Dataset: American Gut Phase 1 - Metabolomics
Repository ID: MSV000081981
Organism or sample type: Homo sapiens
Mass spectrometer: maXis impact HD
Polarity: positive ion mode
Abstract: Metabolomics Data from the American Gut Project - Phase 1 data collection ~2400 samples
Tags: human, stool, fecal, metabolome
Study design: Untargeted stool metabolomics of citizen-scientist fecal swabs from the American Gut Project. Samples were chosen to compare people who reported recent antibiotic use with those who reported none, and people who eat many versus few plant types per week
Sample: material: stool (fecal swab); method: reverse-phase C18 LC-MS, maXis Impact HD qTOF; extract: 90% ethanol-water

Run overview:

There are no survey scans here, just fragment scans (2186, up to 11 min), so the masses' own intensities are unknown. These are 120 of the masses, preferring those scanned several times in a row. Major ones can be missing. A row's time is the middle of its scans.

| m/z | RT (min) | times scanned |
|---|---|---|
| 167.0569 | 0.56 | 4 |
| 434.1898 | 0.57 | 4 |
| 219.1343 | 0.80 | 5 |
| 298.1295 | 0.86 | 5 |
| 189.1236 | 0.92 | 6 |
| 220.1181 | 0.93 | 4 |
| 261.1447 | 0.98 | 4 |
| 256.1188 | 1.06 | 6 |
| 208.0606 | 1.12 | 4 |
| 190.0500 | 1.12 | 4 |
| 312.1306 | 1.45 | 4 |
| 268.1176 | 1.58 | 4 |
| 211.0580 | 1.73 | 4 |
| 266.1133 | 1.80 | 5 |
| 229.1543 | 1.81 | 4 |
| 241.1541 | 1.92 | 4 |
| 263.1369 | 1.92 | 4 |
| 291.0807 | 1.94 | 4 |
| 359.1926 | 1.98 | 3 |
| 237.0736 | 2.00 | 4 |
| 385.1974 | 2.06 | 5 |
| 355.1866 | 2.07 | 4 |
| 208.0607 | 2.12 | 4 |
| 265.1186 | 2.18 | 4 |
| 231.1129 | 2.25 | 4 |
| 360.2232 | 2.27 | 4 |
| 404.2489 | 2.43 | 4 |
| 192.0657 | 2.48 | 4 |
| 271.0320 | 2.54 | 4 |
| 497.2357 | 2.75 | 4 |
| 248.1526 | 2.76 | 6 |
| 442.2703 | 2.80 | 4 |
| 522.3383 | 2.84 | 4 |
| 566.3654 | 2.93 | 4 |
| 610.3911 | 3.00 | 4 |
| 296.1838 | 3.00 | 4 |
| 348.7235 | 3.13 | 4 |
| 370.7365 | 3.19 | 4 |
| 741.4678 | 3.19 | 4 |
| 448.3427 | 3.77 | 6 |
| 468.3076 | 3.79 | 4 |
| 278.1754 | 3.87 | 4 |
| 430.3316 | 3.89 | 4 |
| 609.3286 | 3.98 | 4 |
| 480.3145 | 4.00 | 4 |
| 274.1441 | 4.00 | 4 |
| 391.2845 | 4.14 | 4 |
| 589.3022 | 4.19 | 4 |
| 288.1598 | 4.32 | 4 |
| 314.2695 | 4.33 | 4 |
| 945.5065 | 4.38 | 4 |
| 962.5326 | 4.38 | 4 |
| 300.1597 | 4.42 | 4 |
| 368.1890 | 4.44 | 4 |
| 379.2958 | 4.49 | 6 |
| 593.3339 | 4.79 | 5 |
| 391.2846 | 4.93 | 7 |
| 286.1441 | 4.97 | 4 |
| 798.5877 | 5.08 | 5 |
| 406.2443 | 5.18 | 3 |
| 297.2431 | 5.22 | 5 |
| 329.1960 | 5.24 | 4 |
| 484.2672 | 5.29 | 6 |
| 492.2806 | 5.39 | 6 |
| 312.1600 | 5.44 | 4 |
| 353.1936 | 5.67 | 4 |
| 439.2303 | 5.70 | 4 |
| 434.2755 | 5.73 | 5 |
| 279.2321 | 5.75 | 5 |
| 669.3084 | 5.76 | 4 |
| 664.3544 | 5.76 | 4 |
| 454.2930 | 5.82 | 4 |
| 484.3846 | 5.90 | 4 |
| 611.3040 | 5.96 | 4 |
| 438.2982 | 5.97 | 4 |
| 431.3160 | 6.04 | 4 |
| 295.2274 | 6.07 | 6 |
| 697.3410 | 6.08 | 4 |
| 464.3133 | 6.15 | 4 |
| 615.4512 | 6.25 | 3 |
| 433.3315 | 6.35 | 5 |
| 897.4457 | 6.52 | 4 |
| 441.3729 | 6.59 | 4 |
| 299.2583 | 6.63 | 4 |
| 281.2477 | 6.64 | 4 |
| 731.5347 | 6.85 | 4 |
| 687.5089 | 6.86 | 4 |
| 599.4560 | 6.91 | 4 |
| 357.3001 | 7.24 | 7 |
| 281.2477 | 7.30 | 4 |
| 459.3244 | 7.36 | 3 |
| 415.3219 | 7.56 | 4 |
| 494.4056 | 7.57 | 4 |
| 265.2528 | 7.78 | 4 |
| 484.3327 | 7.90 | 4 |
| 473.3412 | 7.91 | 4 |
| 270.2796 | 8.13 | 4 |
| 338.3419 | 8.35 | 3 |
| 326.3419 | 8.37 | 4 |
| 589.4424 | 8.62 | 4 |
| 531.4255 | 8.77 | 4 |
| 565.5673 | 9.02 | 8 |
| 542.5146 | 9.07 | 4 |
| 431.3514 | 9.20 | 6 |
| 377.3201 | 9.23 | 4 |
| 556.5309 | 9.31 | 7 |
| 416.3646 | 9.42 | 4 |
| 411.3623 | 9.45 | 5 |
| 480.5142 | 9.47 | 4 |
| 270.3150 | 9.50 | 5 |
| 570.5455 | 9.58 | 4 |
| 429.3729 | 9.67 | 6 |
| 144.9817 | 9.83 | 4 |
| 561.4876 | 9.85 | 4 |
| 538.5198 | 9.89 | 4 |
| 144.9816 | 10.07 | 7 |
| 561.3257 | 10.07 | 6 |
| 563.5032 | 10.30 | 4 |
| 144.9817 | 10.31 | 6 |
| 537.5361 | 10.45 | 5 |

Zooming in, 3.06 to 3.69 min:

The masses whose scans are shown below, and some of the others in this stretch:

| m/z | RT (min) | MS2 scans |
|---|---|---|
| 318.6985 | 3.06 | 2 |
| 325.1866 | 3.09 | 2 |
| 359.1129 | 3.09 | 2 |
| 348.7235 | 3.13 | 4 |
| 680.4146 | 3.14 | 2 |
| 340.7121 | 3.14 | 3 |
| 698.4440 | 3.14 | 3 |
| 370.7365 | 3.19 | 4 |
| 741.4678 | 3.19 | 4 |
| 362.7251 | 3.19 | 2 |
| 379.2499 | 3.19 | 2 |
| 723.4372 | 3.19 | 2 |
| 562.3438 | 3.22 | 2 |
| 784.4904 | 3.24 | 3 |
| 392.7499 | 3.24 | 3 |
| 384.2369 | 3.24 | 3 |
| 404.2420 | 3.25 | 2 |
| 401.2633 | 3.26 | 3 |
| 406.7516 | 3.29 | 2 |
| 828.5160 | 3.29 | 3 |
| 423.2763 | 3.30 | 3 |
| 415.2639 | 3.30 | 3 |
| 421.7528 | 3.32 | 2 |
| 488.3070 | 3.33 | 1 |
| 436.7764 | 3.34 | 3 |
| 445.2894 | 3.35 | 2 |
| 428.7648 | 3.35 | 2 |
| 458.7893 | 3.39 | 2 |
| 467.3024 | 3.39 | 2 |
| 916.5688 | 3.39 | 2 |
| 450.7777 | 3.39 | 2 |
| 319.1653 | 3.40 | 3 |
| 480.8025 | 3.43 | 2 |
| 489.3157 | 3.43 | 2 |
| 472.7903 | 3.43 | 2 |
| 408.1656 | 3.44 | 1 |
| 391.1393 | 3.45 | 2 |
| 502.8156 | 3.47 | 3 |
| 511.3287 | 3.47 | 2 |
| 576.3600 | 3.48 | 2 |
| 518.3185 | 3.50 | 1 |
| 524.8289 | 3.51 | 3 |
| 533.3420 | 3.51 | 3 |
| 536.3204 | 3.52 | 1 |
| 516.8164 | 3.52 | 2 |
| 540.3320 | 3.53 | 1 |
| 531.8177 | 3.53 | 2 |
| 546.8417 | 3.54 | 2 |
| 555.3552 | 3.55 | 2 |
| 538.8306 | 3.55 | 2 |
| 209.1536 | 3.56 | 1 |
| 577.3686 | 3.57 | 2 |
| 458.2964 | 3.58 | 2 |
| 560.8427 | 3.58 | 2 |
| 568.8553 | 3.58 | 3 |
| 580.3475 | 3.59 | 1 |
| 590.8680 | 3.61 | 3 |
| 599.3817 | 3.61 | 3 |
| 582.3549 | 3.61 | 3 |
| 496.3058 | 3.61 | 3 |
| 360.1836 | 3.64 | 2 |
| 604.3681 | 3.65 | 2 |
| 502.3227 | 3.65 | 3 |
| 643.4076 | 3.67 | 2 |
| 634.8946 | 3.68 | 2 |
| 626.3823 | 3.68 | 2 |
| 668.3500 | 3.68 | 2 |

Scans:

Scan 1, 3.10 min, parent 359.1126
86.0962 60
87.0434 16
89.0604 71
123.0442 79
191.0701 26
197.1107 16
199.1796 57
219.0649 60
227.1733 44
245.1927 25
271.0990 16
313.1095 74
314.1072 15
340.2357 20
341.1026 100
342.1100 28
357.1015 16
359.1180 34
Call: Losses from the precursor: H2O to 341.1026. Low-mass fragments fit 123.0442 C7H7O2+, 86.0962 C5H12N+.

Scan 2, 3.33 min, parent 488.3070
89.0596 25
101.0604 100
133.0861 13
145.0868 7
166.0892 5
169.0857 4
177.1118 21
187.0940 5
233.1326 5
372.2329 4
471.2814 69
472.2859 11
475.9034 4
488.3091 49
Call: Tentative composition C21H46NO11+.
Fragment ions: m/z 488.3091 precursor; m/z 471.2814 C21H43O11+ (NH3 lost); m/z 233.1326 C18H17+; m/z 177.1118 C8H17O4+; m/z 169.0857 C9H13O3+; m/z 145.0868 C7H13O3+; m/z 133.0861 C6H13O3+; m/z 101.0604 C5H9O2+; m/z 89.0596 C4H9O2+

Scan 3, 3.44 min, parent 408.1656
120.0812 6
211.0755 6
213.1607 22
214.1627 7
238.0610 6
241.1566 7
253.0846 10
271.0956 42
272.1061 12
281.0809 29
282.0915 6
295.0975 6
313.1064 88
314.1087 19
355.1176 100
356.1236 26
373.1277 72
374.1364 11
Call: Likely formula C20H22O8 ([M+NH4]+, ion C20H26NO8+).
Fragment ions: m/z 374.1364 C20H22O7+•; m/z 373.1277 C20H21O7+ (H2O + NH3 lost); m/z 355.1176 C20H19O6+ (2 H2O + NH3 lost); m/z 313.1064 C18H17O5+; m/z 295.0975 C18H15O4+; m/z 281.0809 C17H13O4+; m/z 271.0956 C16H15O4+; m/z 211.0755 C14H11O2+
Possible structures for C20H22O8 [M+NH4]+ (probability): 0.18 COc1cc(CCC(=O)O)cc(-c2cc(CCC(=O)O)cc(OC)c2O)c1O; 0.82 something else

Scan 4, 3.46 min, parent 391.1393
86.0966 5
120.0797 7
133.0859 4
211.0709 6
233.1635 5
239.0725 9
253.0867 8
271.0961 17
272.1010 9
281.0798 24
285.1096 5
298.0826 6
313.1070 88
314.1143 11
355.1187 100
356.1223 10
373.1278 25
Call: Comes out with scan 3, and together they fit one molecule, C20H22O8, as [M+NH4]+ there and [M+H]+ here. That would make the ion C20H23O8+.
Fragment ions: m/z 373.1278 C20H21O7+ (H2O lost); m/z 355.1187 C20H19O6+ (2 H2O lost); m/z 314.1143 C18H18O5+•; m/z 313.1070 C18H17O5+ (C2H6O3 lost); m/z 271.0961 C16H15O4+; m/z 253.0867 C16H13O3+; m/z 133.0859 C6H13O3+
Possible structures for C20H22O8 [M+H]+ (probability): 0.30 COc1cc(CCC(=O)O)cc(-c2cc(CCC(=O)O)cc(OC)c2O)c1O; 0.04 COc1ccc(-c2c(CCC(=O)O)cc(OC)c(OC)c2OC)c(C(=O)O)c1; 0.66 something else

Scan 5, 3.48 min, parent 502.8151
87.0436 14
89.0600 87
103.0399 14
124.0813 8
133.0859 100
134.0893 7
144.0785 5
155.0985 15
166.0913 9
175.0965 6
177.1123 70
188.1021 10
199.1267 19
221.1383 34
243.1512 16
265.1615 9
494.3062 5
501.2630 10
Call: Low-mass fragments fit 133.0859 C6H13O3+, 89.0600 C4H9O2+, 87.0436 C4H7O2+.

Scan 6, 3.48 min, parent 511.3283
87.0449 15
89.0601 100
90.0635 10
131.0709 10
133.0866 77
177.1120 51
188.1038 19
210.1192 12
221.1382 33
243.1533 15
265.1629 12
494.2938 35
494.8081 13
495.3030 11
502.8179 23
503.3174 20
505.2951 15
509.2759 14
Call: Tentative composition C28H47O8+. A better scan would help confirm this.
Fragment ions: m/z 131.0709 C6H11O3+; m/z 87.0449 C4H7O2+

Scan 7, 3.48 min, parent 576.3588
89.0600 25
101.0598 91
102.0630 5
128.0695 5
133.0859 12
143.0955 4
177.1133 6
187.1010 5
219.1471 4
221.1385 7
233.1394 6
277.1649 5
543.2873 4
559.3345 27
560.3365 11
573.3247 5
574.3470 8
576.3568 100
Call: Likely formula C25H50O13 ([M+NH4]+, ion C25H54NO13+).
Fragment ions: m/z 576.3568 precursor; m/z 559.3345 C25H51O13+ (NH3 lost); m/z 277.1649 C13H25O6+; m/z 233.1394 C11H21O5+; m/z 221.1385 C10H21O5+; m/z 133.0859 C6H13O3+; m/z 101.0598 C5H9O2+; m/z 89.0600 C4H9O2+
Possible structures for C25H50O13 [M+NH4]+ (probability): 0.15 CCC(=O)OCCOCCOCCOCCOCCOCCOCCOCCOCCOCCOCCO (in silico); 0.08 CCOC(=O)CCOCCOCCOCCOCCOCCOCCOCCOCCOCCOCCO; 0.77 something else

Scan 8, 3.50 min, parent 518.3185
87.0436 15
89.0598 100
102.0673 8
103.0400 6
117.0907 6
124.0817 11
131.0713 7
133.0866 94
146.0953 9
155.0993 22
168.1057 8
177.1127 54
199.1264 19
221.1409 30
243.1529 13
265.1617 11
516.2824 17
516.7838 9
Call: Tentative composition C22H48NO12+. The call may need more than this one scan.
Fragment ions: m/z 221.1409 C13H19NO2+•; m/z 177.1127 C8H17O4+; m/z 133.0866 C6H13O3+; m/z 131.0713 C6H11O3+; m/z 117.0907 C6H13O2+; m/z 103.0400 C4H7O3+; m/z 89.0598 C4H9O2+; m/z 87.0436 C4H7O2+

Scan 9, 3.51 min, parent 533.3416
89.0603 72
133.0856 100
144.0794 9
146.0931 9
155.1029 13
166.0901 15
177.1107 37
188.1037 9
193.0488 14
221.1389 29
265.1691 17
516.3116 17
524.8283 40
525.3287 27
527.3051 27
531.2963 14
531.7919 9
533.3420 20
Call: Low-mass fragments fit 133.0856 C6H13O3+, 89.0603 C4H9O2+.

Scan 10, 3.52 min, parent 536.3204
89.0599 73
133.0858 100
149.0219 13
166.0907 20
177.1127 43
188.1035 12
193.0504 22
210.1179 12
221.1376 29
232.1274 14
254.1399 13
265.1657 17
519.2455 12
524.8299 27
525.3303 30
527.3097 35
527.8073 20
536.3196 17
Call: Low-mass fragments fit 133.0858 C6H13O3+, 89.0599 C4H9O2+.

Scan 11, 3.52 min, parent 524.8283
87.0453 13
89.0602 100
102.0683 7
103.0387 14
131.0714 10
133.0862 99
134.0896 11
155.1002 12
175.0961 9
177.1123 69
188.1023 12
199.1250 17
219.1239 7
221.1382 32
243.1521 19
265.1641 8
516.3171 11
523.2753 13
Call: Low-mass fragments fit 133.0862 C6H13O3+, 103.0387 C4H7O3+, 89.0602 C4H9O2+.

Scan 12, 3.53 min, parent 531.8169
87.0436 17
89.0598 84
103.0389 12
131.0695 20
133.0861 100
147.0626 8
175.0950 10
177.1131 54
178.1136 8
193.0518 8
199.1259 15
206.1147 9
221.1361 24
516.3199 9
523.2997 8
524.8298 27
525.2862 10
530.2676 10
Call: Low-mass fragments fit 133.0861 C6H13O3+, 103.0389 C4H7O3+, 89.0598 C4H9O2+, 87.0436 C4H7O2+.

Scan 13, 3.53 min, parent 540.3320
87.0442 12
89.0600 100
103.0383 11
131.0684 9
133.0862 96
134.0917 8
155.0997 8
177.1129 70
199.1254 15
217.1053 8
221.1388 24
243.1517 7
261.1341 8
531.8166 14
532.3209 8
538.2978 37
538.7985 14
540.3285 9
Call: Low-mass fragments fit 133.0862 C6H13O3+, 89.0600 C4H9O2+, 87.0442 C4H7O2+.

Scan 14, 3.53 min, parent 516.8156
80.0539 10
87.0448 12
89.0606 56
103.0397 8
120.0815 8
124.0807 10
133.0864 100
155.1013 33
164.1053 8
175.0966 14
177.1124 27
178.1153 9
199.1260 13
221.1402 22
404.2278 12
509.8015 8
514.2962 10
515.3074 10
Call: Low-mass fragments fit 133.0864 C6H13O3+.

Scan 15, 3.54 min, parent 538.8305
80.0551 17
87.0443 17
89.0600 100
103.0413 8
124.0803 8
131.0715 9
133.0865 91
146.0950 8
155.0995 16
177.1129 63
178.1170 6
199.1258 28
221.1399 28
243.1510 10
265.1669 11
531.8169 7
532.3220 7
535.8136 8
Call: Low-mass fragments fit 133.0865 C6H13O3+, 89.0600 C4H9O2+, 87.0443 C4H7O2+.

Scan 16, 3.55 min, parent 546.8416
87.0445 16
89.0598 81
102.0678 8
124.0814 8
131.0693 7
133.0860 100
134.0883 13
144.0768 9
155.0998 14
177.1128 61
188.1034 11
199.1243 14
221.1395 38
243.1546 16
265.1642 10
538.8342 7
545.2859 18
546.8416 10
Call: Low-mass fragments fit 144.0768 C5H10N3O2+, 133.0860 C6H13O3+, 89.0598 C4H9O2+, 87.0445 C4H7O2+.

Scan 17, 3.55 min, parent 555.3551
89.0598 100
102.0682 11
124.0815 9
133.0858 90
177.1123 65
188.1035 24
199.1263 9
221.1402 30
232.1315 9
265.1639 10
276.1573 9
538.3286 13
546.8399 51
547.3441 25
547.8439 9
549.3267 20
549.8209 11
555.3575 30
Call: Tentative composition C30H51O9+. A better scan would help confirm this.
Fragment ions: m/z 555.3575 precursor; m/z 265.1639 C12H25O6+; m/z 177.1123 C8H17O4+; m/z 133.0858 C6H13O3+; m/z 89.0598 C4H9O2+

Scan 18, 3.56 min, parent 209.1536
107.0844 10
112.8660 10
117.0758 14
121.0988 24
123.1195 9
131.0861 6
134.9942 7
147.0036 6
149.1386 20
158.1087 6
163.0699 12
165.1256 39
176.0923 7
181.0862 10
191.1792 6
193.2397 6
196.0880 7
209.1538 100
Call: Composition C13H21O2+; not identified further. A better scan would help confirm this.

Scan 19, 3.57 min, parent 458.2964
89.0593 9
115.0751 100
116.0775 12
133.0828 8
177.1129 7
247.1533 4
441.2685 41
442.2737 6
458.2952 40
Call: Likely formula C20H40O10 ([M+NH4]+, ion C20H44NO10+).
Fragment ions: m/z 458.2952 precursor; m/z 441.2685 C20H41O10+ (NH3 lost); m/z 247.1533 C12H23O5+; m/z 177.1129 C8H17O4+; m/z 115.0751 C6H11O2+; m/z 89.0593 C4H9O2+
Possible structures for C20H40O10 [M+NH4]+ (probability): 0.12 CCCC(=O)OCCOCCOCCOCCOCCOCCOCCOCCO (in silico); 0.04 1,4,7,10,13,16,19,22,25,28-decaoxacyclotriacontane, C1COCCOCCOCCOCCOCCOCCOCCOCCOCCO1; 0.04 CC(C)C(=O)OCCOCCOCCOCCOCCOCCOCCOCCO (in silico); 0.80 something else

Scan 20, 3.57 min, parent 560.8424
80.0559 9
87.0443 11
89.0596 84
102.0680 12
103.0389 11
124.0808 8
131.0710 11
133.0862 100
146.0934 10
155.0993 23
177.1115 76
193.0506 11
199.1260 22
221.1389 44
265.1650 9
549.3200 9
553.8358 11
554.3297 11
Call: Low-mass fragments fit 133.0862 C6H13O3+, 103.0389 C4H7O3+, 89.0596 C4H9O2+, 87.0443 C4H7O2+.

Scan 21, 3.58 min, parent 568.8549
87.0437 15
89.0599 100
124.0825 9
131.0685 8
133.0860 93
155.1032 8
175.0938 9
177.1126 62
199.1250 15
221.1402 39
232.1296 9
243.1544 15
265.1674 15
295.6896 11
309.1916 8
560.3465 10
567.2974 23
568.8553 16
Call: Low-mass fragments fit 133.0860 C6H13O3+, 89.0599 C4H9O2+, 87.0437 C4H7O2+.

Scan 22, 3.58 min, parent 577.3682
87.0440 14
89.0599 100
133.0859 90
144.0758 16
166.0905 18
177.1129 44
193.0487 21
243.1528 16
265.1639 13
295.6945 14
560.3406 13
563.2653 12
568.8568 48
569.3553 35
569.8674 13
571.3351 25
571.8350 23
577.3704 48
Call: Losses from the precursor: NH3 to 560.3406. Low-mass fragments fit 133.0859 C6H13O3+, 89.0599 C4H9O2+, 87.0440 C4H7O2+.

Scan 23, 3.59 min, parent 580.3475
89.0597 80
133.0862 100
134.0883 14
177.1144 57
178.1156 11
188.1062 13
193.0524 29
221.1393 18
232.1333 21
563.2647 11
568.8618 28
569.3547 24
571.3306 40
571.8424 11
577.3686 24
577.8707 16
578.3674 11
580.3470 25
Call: Low-mass fragments fit 133.0862 C6H13O3+, 89.0597 C4H9O2+.

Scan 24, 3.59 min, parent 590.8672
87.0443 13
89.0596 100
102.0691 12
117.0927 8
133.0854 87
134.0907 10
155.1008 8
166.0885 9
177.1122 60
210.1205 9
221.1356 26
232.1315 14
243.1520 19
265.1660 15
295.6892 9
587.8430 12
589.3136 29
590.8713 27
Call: Low-mass fragments fit 89.0596 C4H9O2+, 87.0443 C4H7O2+.

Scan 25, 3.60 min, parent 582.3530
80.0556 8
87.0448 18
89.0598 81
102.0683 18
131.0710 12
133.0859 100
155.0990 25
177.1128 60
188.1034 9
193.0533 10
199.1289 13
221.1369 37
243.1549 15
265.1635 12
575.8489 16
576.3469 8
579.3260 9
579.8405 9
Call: Low-mass fragments fit 133.0859 C6H13O3+, 89.0598 C4H9O2+.

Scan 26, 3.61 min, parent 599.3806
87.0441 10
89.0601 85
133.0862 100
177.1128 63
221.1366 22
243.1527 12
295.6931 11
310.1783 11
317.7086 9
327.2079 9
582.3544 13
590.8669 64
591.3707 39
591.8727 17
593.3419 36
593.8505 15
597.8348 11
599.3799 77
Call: Losses from the precursor: NH3 to 582.3544. Low-mass fragments fit 133.0862 C6H13O3+, 89.0601 C4H9O2+, 87.0441 C4H7O2+.

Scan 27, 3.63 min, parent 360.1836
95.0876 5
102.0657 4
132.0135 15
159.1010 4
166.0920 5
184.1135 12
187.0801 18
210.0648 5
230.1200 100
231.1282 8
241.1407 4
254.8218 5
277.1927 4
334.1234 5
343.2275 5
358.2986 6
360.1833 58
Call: Tentative composition C17H30NO5S+. A better scan would help confirm this.

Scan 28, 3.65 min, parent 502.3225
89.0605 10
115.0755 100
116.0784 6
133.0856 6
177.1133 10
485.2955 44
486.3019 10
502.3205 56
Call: [M+NH4]+ of C22H44O11; a weak lead is CCCC(=O)OCCOCCOCCOCCOCCOCCOCCOCCOCCO or something close to it.
Fragment ions: m/z 502.3205 precursor; m/z 485.2955 C22H45O11+ (NH3 lost); m/z 133.0856 C6H13O3+; m/z 115.0755 C6H11O2+; m/z 89.0605 C4H9O2+
Possible structures for C22H44O11 [M+NH4]+ (probability): 0.41 CCCC(=O)OCCOCCOCCOCCOCCOCCOCCOCCOCCO; 0.04 C=COCCOCCOCCOCCOCCOCCOCCOCCOCCOCCO; 0.04 CC(C)C(=O)OCCOCCOCCOCCOCCOCCOCCOCCOCCO (in silico); 0.51 something else

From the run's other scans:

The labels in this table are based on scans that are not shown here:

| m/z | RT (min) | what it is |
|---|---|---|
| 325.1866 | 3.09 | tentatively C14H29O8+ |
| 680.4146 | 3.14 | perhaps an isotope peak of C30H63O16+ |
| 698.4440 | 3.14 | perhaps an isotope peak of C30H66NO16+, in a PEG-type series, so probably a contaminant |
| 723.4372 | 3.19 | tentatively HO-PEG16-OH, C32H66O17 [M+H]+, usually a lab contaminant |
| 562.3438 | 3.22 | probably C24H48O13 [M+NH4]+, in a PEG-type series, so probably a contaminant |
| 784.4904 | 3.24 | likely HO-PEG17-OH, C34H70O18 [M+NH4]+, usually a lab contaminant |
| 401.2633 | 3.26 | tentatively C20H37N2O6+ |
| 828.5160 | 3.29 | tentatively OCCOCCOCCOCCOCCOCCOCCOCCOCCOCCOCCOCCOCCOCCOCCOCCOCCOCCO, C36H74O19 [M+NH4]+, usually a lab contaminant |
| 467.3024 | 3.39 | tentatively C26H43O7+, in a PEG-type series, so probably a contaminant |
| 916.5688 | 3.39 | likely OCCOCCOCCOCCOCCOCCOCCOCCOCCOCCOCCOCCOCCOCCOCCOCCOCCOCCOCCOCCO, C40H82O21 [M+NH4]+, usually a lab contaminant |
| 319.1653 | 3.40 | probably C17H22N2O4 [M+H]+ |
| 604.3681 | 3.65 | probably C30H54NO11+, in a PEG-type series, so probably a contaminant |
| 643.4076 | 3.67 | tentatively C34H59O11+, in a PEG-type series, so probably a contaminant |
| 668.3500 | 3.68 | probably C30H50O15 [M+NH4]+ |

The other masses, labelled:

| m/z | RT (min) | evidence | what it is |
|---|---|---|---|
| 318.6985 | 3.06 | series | likely a PEG-type polymer or detergent, one of a series 44.026 Da apart in neutral mass |
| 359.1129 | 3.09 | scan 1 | not assigned |
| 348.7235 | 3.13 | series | likely a PEG-type polymer or detergent, one of a series 44.026 Da apart in neutral mass |
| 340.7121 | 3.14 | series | likely a PEG-type polymer or detergent, one of a series 44.026 Da apart in neutral mass |
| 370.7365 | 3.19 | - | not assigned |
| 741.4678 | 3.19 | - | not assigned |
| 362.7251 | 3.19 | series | likely a PEG-type polymer or detergent, one of a series 44.026 Da apart in neutral mass |
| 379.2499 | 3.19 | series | likely a PEG-type polymer or detergent, one of a series 44.026 Da apart in neutral mass |
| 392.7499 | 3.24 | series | likely a PEG-type polymer or detergent, one of a series 44.026 Da apart in neutral mass |
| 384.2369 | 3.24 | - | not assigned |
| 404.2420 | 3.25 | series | likely a PEG-type polymer or detergent, one of a series 44.026 Da apart in neutral mass |
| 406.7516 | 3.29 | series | likely a PEG-type polymer or detergent, one of a series 44.026 Da apart in neutral mass |
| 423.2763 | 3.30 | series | likely a PEG-type polymer or detergent, one of a series 44.026 Da apart in neutral mass |
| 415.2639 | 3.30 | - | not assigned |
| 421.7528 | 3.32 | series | likely a PEG-type polymer or detergent, one of a series 44.026 Da apart in neutral mass |
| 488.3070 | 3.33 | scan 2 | tentatively C21H46NO11+ |
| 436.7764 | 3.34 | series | likely a PEG-type polymer or detergent, one of a series 44.026 Da apart in neutral mass |
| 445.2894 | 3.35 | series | likely a PEG-type polymer or detergent, one of a series 44.026 Da apart in neutral mass |
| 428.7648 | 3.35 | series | likely a PEG-type polymer or detergent, one of a series 44.026 Da apart in neutral mass |
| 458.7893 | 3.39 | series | likely a PEG-type polymer or detergent, one of a series 44.026 Da apart in neutral mass |
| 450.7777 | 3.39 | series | likely a PEG-type polymer or detergent, one of a series 44.026 Da apart in neutral mass |
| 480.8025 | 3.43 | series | likely a PEG-type polymer or detergent, one of a series 44.026 Da apart in neutral mass |
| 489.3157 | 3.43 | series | likely a PEG-type polymer or detergent, one of a series 44.026 Da apart in neutral mass |
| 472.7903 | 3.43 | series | likely a PEG-type polymer or detergent, one of a series 44.026 Da apart in neutral mass |
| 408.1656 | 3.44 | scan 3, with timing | probably [M+NH4]+ of the molecule that gives 391.1393 (C20H22O8) |
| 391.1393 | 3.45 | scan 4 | probably C20H22O8 [M+H]+ |
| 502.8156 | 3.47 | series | likely a PEG-type polymer or detergent, one of a series 44.026 Da apart in neutral mass |
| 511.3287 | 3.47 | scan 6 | tentatively C28H47O8+, in a PEG-type series, so probably a contaminant |
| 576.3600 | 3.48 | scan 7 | probably C25H50O13 [M+NH4]+ |
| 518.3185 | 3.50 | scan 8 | tentatively C22H48NO12+, in a PEG-type series, so probably a contaminant |
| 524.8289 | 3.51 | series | likely a PEG-type polymer or detergent, one of a series 44.026 Da apart in neutral mass |
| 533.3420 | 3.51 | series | likely a PEG-type polymer or detergent, one of a series 44.026 Da apart in neutral mass |
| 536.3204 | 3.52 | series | likely a PEG-type polymer or detergent, one of a series 44.026 Da apart in neutral mass |
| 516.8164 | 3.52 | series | likely a PEG-type polymer or detergent, one of a series 44.026 Da apart in neutral mass |
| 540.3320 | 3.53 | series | likely a PEG-type polymer or detergent, one of a series 44.026 Da apart in neutral mass |
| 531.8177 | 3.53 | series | likely a PEG-type polymer or detergent, one of a series 44.026 Da apart in neutral mass |
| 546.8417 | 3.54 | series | likely a PEG-type polymer or detergent, one of a series 44.026 Da apart in neutral mass |
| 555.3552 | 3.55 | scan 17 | tentatively C30H51O9+, in a PEG-type series, so probably a contaminant |
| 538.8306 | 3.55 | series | likely a PEG-type polymer or detergent, one of a series 44.026 Da apart in neutral mass |
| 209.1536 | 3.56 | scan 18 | probably C13H21O2+ |
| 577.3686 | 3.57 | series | likely a PEG-type polymer or detergent, one of a series 44.026 Da apart in neutral mass |
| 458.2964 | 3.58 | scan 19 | probably C20H40O10 [M+NH4]+ |
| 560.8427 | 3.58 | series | likely a PEG-type polymer or detergent, one of a series 44.026 Da apart in neutral mass |
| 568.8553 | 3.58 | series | likely a PEG-type polymer or detergent, one of a series 44.026 Da apart in neutral mass |
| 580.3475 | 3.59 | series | likely a PEG-type polymer or detergent, one of a series 44.026 Da apart in neutral mass |
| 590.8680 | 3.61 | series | likely a PEG-type polymer or detergent, one of a series 44.026 Da apart in neutral mass |
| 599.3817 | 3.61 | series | likely a PEG-type polymer or detergent, one of a series 44.026 Da apart in neutral mass |
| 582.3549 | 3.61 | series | likely a PEG-type polymer or detergent, one of a series 44.026 Da apart in neutral mass |
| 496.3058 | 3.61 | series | likely a PEG-type polymer or detergent, one of a series 44.026 Da apart in neutral mass |
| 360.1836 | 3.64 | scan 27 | tentatively C17H30NO5S+ |
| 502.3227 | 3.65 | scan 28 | tentatively CCCC(=O)OCCOCCOCCOCCOCCOCCOCCOCCOCCO or an isomer, C22H44O11 [M+NH4]+, usually a lab contaminant |
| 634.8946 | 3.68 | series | likely a PEG-type polymer or detergent, one of a series 44.026 Da apart in neutral mass |
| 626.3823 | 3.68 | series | likely a PEG-type polymer or detergent, one of a series 44.026 Da apart in neutral mass |

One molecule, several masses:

- At 3.45 min, 2 masses probably come from one molecule, C20H22O8: 391.1393 [M+H]+ and 408.1656 [M+NH4]+.